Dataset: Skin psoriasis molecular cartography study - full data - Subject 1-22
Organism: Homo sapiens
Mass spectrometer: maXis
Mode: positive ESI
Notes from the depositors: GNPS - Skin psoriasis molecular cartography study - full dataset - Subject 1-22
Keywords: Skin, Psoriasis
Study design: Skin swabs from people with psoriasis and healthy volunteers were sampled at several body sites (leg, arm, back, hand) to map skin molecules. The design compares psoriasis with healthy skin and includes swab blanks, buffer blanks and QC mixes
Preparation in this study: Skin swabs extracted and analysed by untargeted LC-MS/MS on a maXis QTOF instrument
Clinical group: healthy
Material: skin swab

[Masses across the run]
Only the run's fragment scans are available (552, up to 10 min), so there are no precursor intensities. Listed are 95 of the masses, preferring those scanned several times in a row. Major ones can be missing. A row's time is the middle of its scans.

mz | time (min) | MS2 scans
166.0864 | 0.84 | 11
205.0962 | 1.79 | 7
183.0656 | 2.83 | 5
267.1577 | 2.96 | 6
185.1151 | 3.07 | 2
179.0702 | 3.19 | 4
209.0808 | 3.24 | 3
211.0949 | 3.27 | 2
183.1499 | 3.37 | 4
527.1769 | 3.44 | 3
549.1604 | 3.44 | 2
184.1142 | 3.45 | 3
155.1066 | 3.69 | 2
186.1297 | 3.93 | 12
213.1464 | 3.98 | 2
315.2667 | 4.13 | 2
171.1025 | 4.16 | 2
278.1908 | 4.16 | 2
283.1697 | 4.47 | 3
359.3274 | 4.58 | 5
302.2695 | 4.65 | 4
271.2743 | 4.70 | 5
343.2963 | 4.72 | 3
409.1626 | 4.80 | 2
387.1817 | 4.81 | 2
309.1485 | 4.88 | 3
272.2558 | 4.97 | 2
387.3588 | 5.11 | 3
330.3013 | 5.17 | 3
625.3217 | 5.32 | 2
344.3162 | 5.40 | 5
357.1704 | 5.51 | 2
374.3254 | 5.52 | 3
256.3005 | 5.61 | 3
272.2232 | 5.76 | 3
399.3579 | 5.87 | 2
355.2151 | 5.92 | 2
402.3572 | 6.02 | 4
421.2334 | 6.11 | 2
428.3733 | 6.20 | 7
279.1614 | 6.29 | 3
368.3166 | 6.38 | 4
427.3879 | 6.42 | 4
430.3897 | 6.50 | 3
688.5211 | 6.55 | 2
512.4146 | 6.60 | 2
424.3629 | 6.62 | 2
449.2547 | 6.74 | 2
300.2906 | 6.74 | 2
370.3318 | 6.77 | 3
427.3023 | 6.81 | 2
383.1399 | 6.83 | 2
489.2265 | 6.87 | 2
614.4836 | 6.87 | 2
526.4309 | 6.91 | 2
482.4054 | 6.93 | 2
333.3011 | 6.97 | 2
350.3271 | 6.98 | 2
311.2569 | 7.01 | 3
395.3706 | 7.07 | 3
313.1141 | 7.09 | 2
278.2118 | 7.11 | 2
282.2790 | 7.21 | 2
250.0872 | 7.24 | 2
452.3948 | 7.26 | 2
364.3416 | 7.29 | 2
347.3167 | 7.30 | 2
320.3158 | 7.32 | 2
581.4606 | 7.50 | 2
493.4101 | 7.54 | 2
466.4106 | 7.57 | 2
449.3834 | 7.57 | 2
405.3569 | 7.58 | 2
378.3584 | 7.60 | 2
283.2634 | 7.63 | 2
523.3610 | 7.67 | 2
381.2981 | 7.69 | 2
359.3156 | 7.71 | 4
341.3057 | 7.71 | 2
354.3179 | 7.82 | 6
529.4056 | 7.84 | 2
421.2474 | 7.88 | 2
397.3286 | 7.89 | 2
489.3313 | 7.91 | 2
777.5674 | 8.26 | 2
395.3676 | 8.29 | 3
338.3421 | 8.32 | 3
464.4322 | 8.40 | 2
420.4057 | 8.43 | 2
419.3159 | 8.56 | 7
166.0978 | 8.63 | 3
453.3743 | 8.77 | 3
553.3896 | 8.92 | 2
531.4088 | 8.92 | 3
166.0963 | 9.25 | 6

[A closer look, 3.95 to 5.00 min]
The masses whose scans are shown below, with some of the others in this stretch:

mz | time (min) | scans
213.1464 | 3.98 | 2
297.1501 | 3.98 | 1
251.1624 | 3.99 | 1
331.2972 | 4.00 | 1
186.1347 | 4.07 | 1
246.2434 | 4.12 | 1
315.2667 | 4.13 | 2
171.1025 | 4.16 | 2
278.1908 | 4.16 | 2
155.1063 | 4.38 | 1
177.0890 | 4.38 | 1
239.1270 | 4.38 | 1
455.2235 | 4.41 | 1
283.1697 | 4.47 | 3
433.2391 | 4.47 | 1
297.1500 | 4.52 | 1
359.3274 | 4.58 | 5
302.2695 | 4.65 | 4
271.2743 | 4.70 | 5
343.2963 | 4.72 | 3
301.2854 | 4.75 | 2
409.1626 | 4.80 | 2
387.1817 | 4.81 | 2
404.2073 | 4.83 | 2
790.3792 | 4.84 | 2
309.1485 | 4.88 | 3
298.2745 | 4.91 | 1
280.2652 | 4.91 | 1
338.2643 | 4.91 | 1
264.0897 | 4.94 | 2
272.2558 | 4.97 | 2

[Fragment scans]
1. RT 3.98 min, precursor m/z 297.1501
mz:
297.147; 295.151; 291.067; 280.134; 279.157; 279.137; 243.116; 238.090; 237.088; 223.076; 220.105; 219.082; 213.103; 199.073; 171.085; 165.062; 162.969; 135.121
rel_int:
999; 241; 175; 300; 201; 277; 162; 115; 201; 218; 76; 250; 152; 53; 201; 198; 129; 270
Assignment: Ion formula C19H21O3+; adduct and structure open. This scan alone may not settle the call. Much of the strong signal is not assigned to this ion.

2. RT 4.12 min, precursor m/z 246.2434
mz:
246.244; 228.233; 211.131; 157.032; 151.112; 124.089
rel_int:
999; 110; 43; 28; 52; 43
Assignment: Tentative composition C14H32NO2+.

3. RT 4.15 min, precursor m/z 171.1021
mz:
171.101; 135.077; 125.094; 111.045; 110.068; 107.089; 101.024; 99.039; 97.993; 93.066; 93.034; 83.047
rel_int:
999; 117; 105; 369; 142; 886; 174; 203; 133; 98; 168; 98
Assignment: Ion formula C9H15O3+; adduct and structure open. This scan alone may not settle the call.

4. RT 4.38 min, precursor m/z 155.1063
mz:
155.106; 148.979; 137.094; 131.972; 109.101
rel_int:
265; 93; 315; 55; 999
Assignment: Likely formula C9H14O2 ([M+H]+, ion C9H15O2+). Confidence 0.88.
Annotated peaks:
155.106 C9H15O2+ precursor
109.101 C8H13+ loss of CH2O2
Chance of each structure for C9H14O2 [M+H]+:
0.11 CC1=C(O)C(=O)CC(C)(C)C1
0.89 other

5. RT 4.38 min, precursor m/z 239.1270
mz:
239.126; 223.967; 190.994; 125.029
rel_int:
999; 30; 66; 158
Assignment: Tentative composition C11H20NaO4+. Another ion of the same compound would help confirm this.

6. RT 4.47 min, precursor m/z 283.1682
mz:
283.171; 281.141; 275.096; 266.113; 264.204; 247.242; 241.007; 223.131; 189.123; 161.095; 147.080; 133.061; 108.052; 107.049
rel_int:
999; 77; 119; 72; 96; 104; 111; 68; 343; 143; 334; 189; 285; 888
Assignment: Likely formula C19H22O2 ([M+H]+, ion C19H23O2+). This scan alone may not settle the call. Confidence 0.70.
Annotated peaks:
283.171 C19H23O2+ precursor
161.095 C11H13O+
147.080 C10H11O+
107.049 C7H7O+

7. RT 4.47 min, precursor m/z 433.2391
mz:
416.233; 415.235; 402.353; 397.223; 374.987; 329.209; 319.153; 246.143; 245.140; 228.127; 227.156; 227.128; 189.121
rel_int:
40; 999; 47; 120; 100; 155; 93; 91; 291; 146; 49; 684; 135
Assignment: Tentative composition C21H37O9+.
Annotated peaks:
415.235 C21H35O8+ loss of H2O
397.223 C21H33O7+ loss of 2 H2O
319.153 C18H23O5+
227.128 C12H19O4+

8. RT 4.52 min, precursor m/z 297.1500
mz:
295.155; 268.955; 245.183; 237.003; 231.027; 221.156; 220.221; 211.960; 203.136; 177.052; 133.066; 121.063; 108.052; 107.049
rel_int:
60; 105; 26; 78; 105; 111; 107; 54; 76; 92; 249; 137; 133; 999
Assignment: Likely formula C19H20O3 ([M+H]+, ion C19H21O3+). This scan alone may not settle the call. Confidence 0.84.
Annotated peaks:
133.066 C9H9O+
107.049 C7H7O+
Chance of each structure for C19H20O3 [M+H]+:
0.33 Platyphyllenone, O=C(C=CCCc1ccc(O)cc1)CCc1ccc(O)cc1
0.67 other

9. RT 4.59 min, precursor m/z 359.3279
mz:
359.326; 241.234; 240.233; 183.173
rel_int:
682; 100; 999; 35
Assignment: [M]+ of C20H43N2O3; probably CCCCCCCCCCCC(=O)NCCC[N+](C)(C)CC(O)CO or a near isomer. Confidence 0.74.
Annotated peaks:
359.326 C20H43N2O3+ precursor
240.233 C15H30NO+

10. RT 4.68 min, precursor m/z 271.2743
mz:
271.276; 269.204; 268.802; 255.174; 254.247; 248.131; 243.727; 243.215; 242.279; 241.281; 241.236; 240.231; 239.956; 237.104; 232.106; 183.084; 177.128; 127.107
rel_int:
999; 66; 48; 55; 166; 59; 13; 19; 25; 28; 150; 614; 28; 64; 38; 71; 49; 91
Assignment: Tentatively putrescine-C12:0, CCCCCCCCCCCC(=O)NCCCCN or a related isomer (C16H34N2O, [M+H]+). This scan alone may not settle the call. Confidence 0.69.
Annotated peaks:
271.276 C16H35N2O+ precursor
254.247 C16H32NO+ loss of NH3
240.231 C15H30NO+ loss of CH5N

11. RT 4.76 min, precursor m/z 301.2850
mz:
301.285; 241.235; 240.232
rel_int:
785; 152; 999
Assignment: [M+H]+ of C17H36N2O2; probably lauramidopropyl dimethylamine oxide, CCCCCCCCCCCC(=O)NCCC[N+](C)(C)[O-] or a near isomer. Confidence 0.76. Class: Fatty Acyls.
Annotated peaks:
301.285 C17H37N2O2+ precursor
240.232 C15H30NO+ loss of C2H7NO

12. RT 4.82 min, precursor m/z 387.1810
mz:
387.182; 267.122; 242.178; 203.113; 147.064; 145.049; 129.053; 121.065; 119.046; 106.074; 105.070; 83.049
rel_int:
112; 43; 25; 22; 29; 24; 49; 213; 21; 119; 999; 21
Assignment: Likely formula C22H26O6 ([M+H]+, ion C22H27O6+). Confidence 0.90.
Annotated peaks:
267.122 C14H19O5+
129.053 C6H9O3+
121.065 C8H9O+
105.070 C8H9+
Chance of each structure for C22H26O6 [M+H]+:
0.51 Cc1ccc(C2OC3COC(c4ccc(C)cc4)OC3C(C(O)CO)O2)cc1
0.05 Cc1ccc(C2OCC(C3OC(c4ccc(C)cc4)OC3C(O)CO)O2)cc1
0.04 Cc1ccc(C2OCC(C(O)C(O)C3COC(c4ccc(C)cc4)O3)O2)cc1
0.40 other

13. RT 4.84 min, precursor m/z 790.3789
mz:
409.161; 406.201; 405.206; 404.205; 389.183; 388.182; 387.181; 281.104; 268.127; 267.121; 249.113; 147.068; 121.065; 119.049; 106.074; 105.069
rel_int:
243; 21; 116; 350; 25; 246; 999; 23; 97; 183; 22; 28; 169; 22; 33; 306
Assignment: Appears at about the same time as scan 12, and together they fit one molecule, C22H26O6, as [M+H]+ there and [2M+NH4]+ here. The ion is then C44H56NO12+.
Annotated peaks:
404.205 C22H30NO6+
387.181 C22H27O6+
267.121 C14H19O5+
121.065 C8H9O+
105.069 C8H9+

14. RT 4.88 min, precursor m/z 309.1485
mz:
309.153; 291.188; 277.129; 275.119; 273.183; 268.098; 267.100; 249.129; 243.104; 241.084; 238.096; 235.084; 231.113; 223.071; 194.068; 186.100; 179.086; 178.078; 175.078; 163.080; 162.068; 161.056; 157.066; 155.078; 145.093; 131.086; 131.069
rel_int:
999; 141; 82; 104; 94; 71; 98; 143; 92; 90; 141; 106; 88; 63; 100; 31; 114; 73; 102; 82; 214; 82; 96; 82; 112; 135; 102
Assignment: Losses from the precursor: C3H6 to 267.100, C2H4O2 to 249.129. Low-mass fragments fit 131.086 C10H11+. Formula: undetermined. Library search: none.

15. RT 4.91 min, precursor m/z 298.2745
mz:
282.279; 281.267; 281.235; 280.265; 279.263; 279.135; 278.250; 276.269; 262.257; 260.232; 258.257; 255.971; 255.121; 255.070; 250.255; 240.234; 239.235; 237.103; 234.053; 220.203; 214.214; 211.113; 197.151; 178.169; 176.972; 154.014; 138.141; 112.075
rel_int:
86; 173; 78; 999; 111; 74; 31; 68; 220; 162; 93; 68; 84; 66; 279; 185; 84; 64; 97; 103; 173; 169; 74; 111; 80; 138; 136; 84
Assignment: Losses from the precursor: H2O to 280.265. Tentative formulas, best first: C18H36NO2+ 0.90. Top candidate: [M+H]+ of C18H35NO2. Under C18H36NO2+: fragments: 280.265 C18H34NO+, 240.234 C15H30NO+, 239.235 C16H31O+, 112.075 C6H10NO+. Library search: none.

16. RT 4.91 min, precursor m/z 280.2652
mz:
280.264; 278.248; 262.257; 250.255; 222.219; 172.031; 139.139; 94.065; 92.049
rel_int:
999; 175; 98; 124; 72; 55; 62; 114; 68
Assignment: Tentative composition C18H34NO+. This scan alone may not settle the call.

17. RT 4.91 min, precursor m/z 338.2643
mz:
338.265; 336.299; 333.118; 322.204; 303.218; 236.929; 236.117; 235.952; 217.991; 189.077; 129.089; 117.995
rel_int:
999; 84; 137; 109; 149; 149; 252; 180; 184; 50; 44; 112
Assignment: Tentative composition C18H37NNaO3+. Another ion of the same compound would help confirm this.

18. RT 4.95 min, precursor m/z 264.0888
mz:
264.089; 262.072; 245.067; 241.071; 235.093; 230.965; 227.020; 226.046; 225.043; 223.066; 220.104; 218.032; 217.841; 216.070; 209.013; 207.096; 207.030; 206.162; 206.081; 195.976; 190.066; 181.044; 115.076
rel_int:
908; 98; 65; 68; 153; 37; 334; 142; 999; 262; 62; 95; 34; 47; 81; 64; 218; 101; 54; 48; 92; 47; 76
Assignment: Reads as siloxane background ion. Confidence 0.95.

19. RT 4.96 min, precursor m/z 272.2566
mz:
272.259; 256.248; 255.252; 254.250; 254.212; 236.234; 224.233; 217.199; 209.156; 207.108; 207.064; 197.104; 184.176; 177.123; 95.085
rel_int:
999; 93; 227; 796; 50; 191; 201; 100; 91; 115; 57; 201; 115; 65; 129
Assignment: Ion formula C16H34NO2+; adduct and structure open. This scan alone may not settle the call.

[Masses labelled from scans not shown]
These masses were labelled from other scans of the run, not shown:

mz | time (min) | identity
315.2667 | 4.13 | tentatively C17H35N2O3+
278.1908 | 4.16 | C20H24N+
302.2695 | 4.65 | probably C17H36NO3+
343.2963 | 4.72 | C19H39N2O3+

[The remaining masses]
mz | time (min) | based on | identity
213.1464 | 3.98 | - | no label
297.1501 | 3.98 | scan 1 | probably C19H21O3+ (the spectrum may be mixed)
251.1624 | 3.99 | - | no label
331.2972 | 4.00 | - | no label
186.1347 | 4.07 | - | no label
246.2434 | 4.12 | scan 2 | tentatively C14H32NO2+
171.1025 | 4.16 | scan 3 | probably C9H15O3+
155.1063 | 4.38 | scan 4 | probably C9H14O2 [M+H]+
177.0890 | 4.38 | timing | probably [M+Na]+ of the molecule that gives 155.1063 (C9H14O2)
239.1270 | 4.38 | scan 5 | tentatively C11H20NaO4+
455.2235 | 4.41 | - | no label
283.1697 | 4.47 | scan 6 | probably C19H22O2 [M+H]+
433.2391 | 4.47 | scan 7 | tentatively C21H37O9+
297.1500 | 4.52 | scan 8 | probably C19H20O3 [M+H]+
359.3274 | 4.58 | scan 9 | likely CCCCCCCCCCCC(=O)NCCC[N+](C)(C)CC(O)CO or an isomer, C20H43N2O3 [M]+, usually a lab contaminant
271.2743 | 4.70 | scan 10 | tentatively putrescine-C12:0 or an isomer, C16H34N2O [M+H]+
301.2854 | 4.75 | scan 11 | likely lauramidopropyl dimethylamine oxide or an isomer, C17H36N2O2 [M+H]+, usually a lab contaminant
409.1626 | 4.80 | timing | probably [M+Na]+ of the molecule that gives 387.1817 (C22H26O6)
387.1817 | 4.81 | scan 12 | probably C22H26O6 [M+H]+
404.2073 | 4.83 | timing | probably [M+NH4]+ of the molecule that gives 387.1817 (C22H26O6)
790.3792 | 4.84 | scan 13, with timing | probably [2M+NH4]+ of the molecule that gives 387.1817 (C22H26O6)
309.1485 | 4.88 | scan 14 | no label
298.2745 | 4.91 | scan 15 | no label
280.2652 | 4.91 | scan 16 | tentatively C18H34NO+
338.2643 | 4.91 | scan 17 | tentatively C18H37NNaO3+
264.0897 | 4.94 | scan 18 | probably a siloxane background ion
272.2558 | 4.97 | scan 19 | probably C16H34NO2+

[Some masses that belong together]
- At 4.38 min, 2 masses probably come from one molecule, C9H14O2: 155.1063 [M+H]+ and 177.0890 [M+Na]+.
- At 4.81 min, 4 masses probably come from one molecule, C22H26O6: 387.1817 [M+H]+, 409.1626 [M+Na]+, 404.2073 [M+NH4]+ and 790.3792 [2M+NH4]+.